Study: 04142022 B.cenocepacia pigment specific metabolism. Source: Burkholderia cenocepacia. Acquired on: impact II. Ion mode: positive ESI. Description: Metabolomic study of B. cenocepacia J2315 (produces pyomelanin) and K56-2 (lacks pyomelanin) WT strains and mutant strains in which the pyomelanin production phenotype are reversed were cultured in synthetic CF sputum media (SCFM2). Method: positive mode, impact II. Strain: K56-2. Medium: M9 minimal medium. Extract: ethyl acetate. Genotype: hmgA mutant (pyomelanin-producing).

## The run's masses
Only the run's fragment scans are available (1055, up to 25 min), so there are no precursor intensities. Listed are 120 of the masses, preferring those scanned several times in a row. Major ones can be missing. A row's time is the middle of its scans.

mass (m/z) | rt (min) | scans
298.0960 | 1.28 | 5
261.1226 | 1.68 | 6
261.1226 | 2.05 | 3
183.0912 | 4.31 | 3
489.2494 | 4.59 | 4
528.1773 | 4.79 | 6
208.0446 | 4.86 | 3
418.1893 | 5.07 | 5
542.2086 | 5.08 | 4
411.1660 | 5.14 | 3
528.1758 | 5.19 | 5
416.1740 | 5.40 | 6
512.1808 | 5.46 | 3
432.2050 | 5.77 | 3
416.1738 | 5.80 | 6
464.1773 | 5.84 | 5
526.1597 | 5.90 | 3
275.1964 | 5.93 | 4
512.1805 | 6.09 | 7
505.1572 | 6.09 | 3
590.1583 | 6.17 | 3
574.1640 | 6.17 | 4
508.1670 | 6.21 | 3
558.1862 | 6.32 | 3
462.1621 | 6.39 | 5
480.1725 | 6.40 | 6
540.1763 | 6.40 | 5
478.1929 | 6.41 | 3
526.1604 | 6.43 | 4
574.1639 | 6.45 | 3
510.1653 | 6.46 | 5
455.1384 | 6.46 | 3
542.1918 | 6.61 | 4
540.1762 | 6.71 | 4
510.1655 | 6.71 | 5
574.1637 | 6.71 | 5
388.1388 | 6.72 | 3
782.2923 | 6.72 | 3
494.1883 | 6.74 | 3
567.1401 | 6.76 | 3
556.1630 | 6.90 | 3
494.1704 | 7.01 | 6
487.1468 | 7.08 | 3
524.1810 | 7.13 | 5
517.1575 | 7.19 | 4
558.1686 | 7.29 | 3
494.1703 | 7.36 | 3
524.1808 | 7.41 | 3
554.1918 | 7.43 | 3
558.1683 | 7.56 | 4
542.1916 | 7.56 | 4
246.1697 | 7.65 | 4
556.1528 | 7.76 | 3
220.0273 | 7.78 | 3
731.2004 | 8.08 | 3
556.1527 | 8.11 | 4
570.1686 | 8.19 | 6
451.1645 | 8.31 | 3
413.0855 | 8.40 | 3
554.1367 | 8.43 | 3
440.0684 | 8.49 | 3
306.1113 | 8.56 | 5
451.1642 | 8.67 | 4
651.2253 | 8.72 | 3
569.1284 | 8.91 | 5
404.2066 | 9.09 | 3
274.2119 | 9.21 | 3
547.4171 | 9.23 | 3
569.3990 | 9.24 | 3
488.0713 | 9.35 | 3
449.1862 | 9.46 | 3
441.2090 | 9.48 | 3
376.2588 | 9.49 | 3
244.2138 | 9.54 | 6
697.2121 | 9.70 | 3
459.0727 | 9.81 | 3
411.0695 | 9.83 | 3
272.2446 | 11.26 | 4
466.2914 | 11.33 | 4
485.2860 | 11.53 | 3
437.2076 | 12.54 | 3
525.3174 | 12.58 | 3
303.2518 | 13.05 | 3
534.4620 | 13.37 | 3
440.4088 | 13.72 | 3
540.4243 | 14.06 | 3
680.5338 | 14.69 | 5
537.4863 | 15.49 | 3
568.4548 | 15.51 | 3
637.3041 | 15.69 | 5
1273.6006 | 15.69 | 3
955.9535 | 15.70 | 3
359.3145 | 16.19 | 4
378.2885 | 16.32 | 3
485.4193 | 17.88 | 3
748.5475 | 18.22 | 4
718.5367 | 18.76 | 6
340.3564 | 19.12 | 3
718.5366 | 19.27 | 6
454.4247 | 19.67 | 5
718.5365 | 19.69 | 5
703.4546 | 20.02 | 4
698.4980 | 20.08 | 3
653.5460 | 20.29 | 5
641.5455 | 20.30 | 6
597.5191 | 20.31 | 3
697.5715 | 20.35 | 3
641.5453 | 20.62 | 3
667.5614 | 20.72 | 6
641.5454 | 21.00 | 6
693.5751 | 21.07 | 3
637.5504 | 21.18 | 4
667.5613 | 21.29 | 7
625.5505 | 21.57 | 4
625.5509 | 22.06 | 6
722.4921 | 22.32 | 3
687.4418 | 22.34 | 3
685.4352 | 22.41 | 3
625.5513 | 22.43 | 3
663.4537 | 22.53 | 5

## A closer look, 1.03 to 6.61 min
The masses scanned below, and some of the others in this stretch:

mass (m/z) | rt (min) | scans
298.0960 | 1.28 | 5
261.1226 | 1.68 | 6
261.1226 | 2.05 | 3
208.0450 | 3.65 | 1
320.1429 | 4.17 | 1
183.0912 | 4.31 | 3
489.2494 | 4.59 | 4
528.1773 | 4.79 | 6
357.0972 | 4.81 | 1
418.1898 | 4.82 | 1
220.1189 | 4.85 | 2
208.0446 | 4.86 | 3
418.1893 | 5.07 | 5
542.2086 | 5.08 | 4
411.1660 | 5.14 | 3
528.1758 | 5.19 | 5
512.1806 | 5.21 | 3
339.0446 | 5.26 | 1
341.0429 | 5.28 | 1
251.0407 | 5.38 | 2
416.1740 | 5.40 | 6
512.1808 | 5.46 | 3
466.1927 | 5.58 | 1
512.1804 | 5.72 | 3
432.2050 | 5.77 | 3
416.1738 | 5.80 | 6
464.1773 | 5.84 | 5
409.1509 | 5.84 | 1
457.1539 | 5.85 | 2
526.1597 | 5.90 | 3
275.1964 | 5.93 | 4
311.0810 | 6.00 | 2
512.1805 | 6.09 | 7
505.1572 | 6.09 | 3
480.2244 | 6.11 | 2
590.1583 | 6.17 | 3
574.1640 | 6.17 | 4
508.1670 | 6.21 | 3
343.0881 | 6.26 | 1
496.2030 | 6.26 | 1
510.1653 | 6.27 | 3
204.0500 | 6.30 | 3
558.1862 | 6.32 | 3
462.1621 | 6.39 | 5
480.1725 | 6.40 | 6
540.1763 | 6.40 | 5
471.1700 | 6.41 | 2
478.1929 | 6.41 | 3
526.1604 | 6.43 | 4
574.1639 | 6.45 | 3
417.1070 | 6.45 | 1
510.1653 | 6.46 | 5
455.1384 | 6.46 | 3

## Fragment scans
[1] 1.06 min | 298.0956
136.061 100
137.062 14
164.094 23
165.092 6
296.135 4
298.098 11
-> Likely formula C11H15N5O3S ([M+H]+, ion C11H16N5O3S+).
Fragment ions: 136.061: C5H6N5+ (C6H10O3S lost); 164.094: C9H12N2O+•; 298.098: precursor
Candidates for C11H15N5O3S [M+H]+, with the chance of each: 26% 5'-methylthioadenosine, CSCC1OC(n2cnc3c(N)ncnc32)C(O)C1O; 3% CC1(n2cnc3c(N)ncnc32)OC(CO)C(O)C1S; 71% other

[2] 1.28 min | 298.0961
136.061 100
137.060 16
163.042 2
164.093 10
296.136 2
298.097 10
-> Likely formula C11H15N5O3S ([M+H]+, ion C11H16N5O3S+).
Fragment ions: 136.061: C5H6N5+ (C6H10O3S lost); 164.093: C7H10N5+ (C4H6O3S lost); 298.097: precursor
Candidates for C11H15N5O3S [M+H]+, with the chance of each: 26% 5'-methylthioadenosine, CSCC1OC(n2cnc3c(N)ncnc32)C(O)C1O; 3% CC1(n2cnc3c(N)ncnc32)OC(CO)C(O)C1S; 71% other

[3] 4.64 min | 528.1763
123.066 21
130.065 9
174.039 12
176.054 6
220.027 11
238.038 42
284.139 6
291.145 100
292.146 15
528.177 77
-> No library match. No confident formula. Low-mass fragments fit 174.039 C6H8NO5+, 130.065 C9H8N+, 123.066 C5H7N4+.

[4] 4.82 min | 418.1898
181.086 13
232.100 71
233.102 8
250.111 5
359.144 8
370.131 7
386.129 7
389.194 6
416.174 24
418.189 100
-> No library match. No confident formula.

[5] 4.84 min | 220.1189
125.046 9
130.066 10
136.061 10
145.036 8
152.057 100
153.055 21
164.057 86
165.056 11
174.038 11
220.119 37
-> Ion formula probably C10H14N5O+. The call may need more than this one scan.
Fragment ions: 125.046: C4H5N4O+ (C6H9N lost); 136.061: C5H6N5+ (C5H8O lost); 152.057: C5H6N5O+ (C5H8 lost); 164.057: C6H6N5O+ (C4H8 lost); 220.119: precursor

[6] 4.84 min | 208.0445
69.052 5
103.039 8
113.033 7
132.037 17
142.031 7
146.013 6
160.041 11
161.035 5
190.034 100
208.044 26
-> Ion formula probably C7H14NO2S2+.
Fragment ions: 142.031: C6H8NOS+; 160.041: C6H10NO2S+ (CH4S lost); 190.034: C7H12NOS2+ (H2O lost); 208.044: precursor
Candidates for C7H13NO2S2 [M+H]+, with the chance of each: 17% CSC(=NCCCC(=O)O)SC (in silico); 83% other

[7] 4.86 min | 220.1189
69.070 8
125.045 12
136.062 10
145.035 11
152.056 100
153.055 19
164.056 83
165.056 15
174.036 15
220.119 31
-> Ion formula probably C10H14N5O+. The call may need more than this one scan.
Fragment ions: 69.070: C5H9+ (C5H5N5O lost); 125.045: C4H5N4O+ (C6H9N lost); 136.062: C5H6N5+ (C5H8O lost); 152.056: C5H6N5O+ (C5H8 lost); 164.056: C6H6N5O+ (C4H8 lost); 220.119: precursor

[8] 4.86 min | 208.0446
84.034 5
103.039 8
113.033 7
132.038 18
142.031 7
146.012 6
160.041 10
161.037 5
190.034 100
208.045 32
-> Ion formula probably C7H14NO2S2+.
Fragment ions: 142.031: C6H8NOS+; 160.041: C6H10NO2S+ (CH4S lost); 190.034: C7H12NOS2+ (H2O lost); 208.045: precursor
Candidates for C7H13NO2S2 [M+H]+, with the chance of each: 17% CSC(=NCCCC(=O)O)SC (in silico); 83% other

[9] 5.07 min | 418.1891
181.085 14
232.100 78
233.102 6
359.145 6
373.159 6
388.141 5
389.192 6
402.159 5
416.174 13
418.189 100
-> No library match. No confident formula.

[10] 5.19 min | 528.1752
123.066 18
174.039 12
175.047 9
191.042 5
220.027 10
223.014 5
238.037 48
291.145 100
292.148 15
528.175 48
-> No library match. Formula candidates: C22H26N9O5S+ 0.09. Low-mass fragments fit 123.066 C5H7N4+.

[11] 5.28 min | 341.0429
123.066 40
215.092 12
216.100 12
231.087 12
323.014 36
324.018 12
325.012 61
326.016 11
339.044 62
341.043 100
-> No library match. No confident formula. Low-mass fragments fit 123.066 C5H7N4+.

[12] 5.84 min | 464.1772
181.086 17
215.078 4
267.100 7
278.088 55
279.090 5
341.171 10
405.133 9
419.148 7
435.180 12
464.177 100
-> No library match. Formula candidates: C23H27N3NaO6+ 0.17.

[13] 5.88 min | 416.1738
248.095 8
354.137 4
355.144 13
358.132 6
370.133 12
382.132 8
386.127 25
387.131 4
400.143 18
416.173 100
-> Likely formula C20H25N5O3S ([M+H]+, ion C20H26N5O3S+).
Fragment ions: 248.095: C11H14N5S+ (C9H12O3 lost); 354.137: C18H20N5OS+ (C2H6O2 lost); 355.144: C18H21N5OS+•; 358.132: C17H20N5O2S+ (C3H6O lost); 370.133: C18H20N5O2S+ (C2H6O lost); 382.132: C19H20N5O2S+; 386.127: C18H20N5O3S+ (C2H6 lost); 400.143: C19H22N5O3S+ (CH4 lost); 416.173: precursor
Candidates for C20H25N5O3S [M+H]+, with the chance of each: 23% CCC(C)c1nc(N)sc1-c1ccnc(Nc2cc(OC)c(OC)c(OC)c2)n1; 77% other

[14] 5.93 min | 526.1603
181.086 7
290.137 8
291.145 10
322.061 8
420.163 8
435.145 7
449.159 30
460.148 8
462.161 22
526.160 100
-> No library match. Formula candidates: C24H29N3NaO7S+ 0.43.

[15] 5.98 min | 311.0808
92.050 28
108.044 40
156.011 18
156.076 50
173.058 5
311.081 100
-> [M+H]+ of Sulfadimethoxine (C12H14N4O4S); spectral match. COc1cc(NS(=O)(=O)c2ccc(N)cc2)nc(OC)n1 Could also be Sulfadoxine (COc1ncnc(NS(=O)(=O)c2ccc(N)cc2)c1OC).
Fragment ions: 92.050: C6H6N+; 108.044: C6H6NO+; 156.011: C6H6NO2S+ (C6H9N3O2 lost); 156.076: C6H10N3O2+ (C6H5NO2S lost); 311.081: precursor

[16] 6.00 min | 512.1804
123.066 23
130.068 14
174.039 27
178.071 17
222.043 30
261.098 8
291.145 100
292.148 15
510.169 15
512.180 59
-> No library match. No confident formula. Low-mass fragments fit 174.039 C6H8NO5+, 123.066 C5H7N4+.

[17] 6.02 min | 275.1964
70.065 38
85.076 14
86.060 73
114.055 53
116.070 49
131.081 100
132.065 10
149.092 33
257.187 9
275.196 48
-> Likely formula C13H26N2O4 ([M+H]+, ion C13H27N2O4+). Likely class: Carboxylic acids and derivatives.
Fragment ions: 70.065: C4H8N+; 85.076: C4H9N2+ (C9H18O4 lost); 86.060: C4H8NO+ (C9H19NO3 lost); 114.055: C5H8NO2+ (C8H19NO2 lost); 116.070: C5H10NO2+ (C8H17NO2 lost); 131.081: C5H11N2O2+ (C8H16O2 lost); 132.065: C5H10NO3+ (C8H17NO lost); 149.092: C5H13N2O3+ (C8H14O lost); 275.196: precursor
Candidates for C13H26N2O4 [M+H]+, with the chance of each: 13% CCCCCCCC(=O)N(O)CCCC(N)C(=O)O (in silico); 87% other

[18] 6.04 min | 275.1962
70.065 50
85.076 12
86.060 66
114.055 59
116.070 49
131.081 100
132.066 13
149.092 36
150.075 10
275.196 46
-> Likely formula C13H26N2O4 ([M+H]+, ion C13H27N2O4+).
Fragment ions: 70.065: C4H8N+; 85.076: C4H9N2+ (C9H18O4 lost); 86.060: C4H8NO+ (C9H19NO3 lost); 114.055: C5H8NO2+ (C8H19NO2 lost); 116.070: C5H10NO2+ (C8H17NO2 lost); 131.081: C5H11N2O2+ (C8H16O2 lost); 149.092: C5H13N2O3+ (C8H14O lost); 150.075: C5H12NO4+ (C8H15N lost); 275.196: precursor
Candidates for C13H26N2O4 [M+H]+, with the chance of each: 13% CCCCCCCC(=O)N(O)CCCC(N)C(=O)O (in silico); 87% other

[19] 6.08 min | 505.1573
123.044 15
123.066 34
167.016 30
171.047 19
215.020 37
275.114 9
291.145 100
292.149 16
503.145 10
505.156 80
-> Ion formula probably C23H29N4O5S2+.
Fragment ions: 123.044: C7H7O2+; 123.066: C5H7N4+; 167.016: C8H7O2S+; 171.047: C8H11O2S+; 505.156: precursor

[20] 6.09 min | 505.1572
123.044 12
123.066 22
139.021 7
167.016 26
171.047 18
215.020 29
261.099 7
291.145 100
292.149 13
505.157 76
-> Ion formula probably C23H29N4O5S2+.
Fragment ions: 123.044: C7H7O2+; 123.066: C5H7N4+; 139.021: C7H7OS+; 167.016: C8H7O2S+; 171.047: C8H11O2S+; 505.157: precursor

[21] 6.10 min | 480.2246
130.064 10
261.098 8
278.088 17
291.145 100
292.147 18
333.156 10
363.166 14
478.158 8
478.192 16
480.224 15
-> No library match. No confident formula. Low-mass fragments fit 130.064 C9H8N+.

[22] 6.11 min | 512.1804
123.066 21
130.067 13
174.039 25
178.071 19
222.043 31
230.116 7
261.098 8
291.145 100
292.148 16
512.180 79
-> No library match. No confident formula. Low-mass fragments fit 174.039 C6H8NO5+, 123.066 C5H7N4+.

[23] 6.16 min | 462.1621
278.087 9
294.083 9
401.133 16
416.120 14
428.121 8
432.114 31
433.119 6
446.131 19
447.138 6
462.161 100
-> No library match. Formula candidates: C23H25N3NaO6+ 0.10. Mass differences fit C2H6O to 416.120.

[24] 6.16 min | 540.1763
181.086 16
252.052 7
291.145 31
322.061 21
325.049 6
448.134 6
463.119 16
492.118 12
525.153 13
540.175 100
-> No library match. Formula candidates: C25H31N3NaO7S+ 0.15.

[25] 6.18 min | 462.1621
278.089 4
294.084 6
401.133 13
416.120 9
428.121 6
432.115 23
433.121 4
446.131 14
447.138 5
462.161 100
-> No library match. Formula candidates: C23H25N3NaO6+ 0.33. Mass differences fit C2H6O to 416.120.

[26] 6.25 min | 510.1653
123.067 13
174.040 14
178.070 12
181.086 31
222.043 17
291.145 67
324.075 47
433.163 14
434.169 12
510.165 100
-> Reads as calcium adduct ion (CaC17H34N4O9S+).

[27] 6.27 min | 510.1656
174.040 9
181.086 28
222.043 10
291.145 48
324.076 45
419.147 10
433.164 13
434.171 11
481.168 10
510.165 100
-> Reads as calcium adduct ion (CaC17H34N4O9S+).

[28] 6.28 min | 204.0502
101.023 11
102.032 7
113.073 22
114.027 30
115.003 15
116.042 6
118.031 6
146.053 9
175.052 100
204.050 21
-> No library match. No confident formula. Low-mass fragments fit 115.003 C4H3O4+, 101.023 C4H5O3+.

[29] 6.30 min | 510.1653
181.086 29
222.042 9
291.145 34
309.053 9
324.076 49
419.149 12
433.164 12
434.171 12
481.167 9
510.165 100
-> Reads as calcium adduct ion (CaC17H34N4O9S+).

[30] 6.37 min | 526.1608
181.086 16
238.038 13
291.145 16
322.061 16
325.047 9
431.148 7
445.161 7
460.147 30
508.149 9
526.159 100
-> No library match. Formula candidates: C24H29N3NaO7S+ 0.13. Mass differences fit H2O to 508.149.

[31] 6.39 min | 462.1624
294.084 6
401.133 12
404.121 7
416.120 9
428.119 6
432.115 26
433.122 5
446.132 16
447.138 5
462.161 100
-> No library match. Formula candidates: C23H25N3NaO6+ 0.17. Mass differences fit C2H6O to 416.120.

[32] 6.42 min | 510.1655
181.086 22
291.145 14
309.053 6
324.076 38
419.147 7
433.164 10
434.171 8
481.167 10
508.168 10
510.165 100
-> Reads as calcium adduct ion (CaC17H34N4O9S+).

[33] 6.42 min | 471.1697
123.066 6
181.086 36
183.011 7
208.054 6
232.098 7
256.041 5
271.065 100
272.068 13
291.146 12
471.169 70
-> Ion formula probably C23H27N4O5S+.
Fragment ions: 123.066: C5H7N4+; 181.086: C10H13O3+; 208.054: C9H10N3OS+; 256.041: C14H10NO2S+; 271.065: C15H13NO2S+•; 291.146: C16H21NO4+•; 471.169: precursor

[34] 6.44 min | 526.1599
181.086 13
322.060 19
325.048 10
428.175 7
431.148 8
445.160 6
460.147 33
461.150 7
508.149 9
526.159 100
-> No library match. Formula candidates: C24H29N3NaO7S+ 0.37. Mass differences fit H2O to 508.149.

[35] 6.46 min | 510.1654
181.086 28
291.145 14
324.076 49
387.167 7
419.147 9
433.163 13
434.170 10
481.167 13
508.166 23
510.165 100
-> Reads as calcium adduct ion (CaC17H34N4O9S+).

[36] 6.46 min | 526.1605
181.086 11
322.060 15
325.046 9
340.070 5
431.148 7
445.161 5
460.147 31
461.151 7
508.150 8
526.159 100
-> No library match. Formula candidates: C24H29N3NaO7S+ 0.50. If right, neutral C24H29N3O7S, [M+Na]+. If C24H29N3NaO7S+: peaks explained: 508.150 C24H27N3NaO6S+, 431.148 C21H28NaO6S+, 340.070 C15H15N3NaO3S+, 322.060 C15H13N3NaO2S+, 181.086 C10H13O3+. Mass differences fit H2O to 508.150.

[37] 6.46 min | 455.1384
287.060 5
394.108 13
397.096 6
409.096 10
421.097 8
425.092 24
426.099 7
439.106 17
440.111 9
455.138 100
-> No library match. Formula candidates: C17H27O14+ 0.89. If right, neutral C17H26O14, [M+H]+. If C17H27O14+: fragment formulas: 439.106 C16H23O14+, 425.092 C15H21O14+, 421.097 C16H21O13+, 409.096 C15H21O13+, 397.096 C14H21O13+, 287.060 C8H15O11+. Mass differences fit C2H6O to 409.096.

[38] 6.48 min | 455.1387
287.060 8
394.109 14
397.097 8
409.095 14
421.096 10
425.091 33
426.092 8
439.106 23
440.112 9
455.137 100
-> Formula only (level 4): C17H26O14, [M+H]+.
Fragment ions: 287.060: C8H15O11+ (C9H12O3 lost); 394.109: C15H22O12+•; 397.097: C14H21O13+ (C3H6O lost); 409.095: C15H21O13+ (C2H6O lost); 421.096: C16H21O13+; 425.091: C15H21O14+ (C2H6 lost); 439.106: C16H23O14+ (CH4 lost); 455.137: precursor

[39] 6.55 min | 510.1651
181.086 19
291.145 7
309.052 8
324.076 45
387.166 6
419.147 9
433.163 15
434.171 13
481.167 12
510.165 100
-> Reads as calcium adduct ion (CaC17H34N4O9S+).

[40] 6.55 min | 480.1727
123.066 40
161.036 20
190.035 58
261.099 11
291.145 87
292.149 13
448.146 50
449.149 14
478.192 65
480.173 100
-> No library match. No confident formula. Mass differences fit CH4O to 448.146. Low-mass fragments fit 123.066 C5H7N4+.

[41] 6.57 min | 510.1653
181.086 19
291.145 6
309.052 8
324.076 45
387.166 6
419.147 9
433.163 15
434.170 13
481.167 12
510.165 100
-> Reads as calcium adduct ion (CaC17H34N4O9S+).

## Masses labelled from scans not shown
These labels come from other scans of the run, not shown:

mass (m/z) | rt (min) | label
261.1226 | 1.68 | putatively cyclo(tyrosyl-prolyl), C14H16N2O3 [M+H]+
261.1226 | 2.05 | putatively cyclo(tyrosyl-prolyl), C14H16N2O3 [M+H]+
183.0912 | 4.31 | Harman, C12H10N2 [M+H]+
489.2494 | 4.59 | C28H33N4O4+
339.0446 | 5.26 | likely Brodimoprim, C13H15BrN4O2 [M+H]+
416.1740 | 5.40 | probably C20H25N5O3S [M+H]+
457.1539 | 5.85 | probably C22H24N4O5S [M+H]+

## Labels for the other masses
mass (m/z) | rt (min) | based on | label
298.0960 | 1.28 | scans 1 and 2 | probably C11H15N5O3S [M+H]+
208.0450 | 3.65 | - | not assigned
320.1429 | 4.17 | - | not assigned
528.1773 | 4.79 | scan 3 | not assigned
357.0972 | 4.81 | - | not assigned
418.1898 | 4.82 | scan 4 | not assigned
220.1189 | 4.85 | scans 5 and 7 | tentatively C10H14N5O+
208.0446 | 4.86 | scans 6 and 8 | tentatively C7H14NO2S2+
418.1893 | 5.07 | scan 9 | not assigned
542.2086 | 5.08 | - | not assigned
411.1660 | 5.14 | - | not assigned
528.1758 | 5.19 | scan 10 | not assigned
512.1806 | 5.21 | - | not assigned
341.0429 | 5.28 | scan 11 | not assigned
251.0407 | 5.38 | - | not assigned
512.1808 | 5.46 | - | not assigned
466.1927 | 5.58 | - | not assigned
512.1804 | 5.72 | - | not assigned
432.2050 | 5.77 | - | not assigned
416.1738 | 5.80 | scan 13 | probably C20H25N5O3S [M+H]+
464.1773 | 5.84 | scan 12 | not assigned
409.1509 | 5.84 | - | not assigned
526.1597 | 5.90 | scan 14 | not assigned
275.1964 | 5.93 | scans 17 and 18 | probably C13H26N2O4 [M+H]+
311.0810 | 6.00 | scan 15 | putatively Sulfadimethoxine or an isomer, C12H14N4O4S [M+H]+, often an added standard
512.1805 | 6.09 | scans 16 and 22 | not assigned
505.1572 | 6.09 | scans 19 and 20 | tentatively C23H29N4O5S2+
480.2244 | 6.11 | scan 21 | not assigned
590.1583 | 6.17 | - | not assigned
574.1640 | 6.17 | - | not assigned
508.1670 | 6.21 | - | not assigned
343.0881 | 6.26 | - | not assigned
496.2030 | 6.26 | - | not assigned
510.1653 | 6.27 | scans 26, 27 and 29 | probably a calcium adduct ion
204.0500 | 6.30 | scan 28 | not assigned
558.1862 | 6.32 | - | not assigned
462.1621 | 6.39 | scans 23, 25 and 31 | not assigned
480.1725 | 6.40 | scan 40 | not assigned
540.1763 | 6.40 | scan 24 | not assigned
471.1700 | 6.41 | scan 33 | tentatively C23H27N4O5S+
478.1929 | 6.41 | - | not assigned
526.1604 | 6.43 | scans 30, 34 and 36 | not assigned
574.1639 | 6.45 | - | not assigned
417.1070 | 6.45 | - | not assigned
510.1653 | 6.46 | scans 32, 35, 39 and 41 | probably a calcium adduct ion
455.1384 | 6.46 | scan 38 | probably C17H26O14 [M+H]+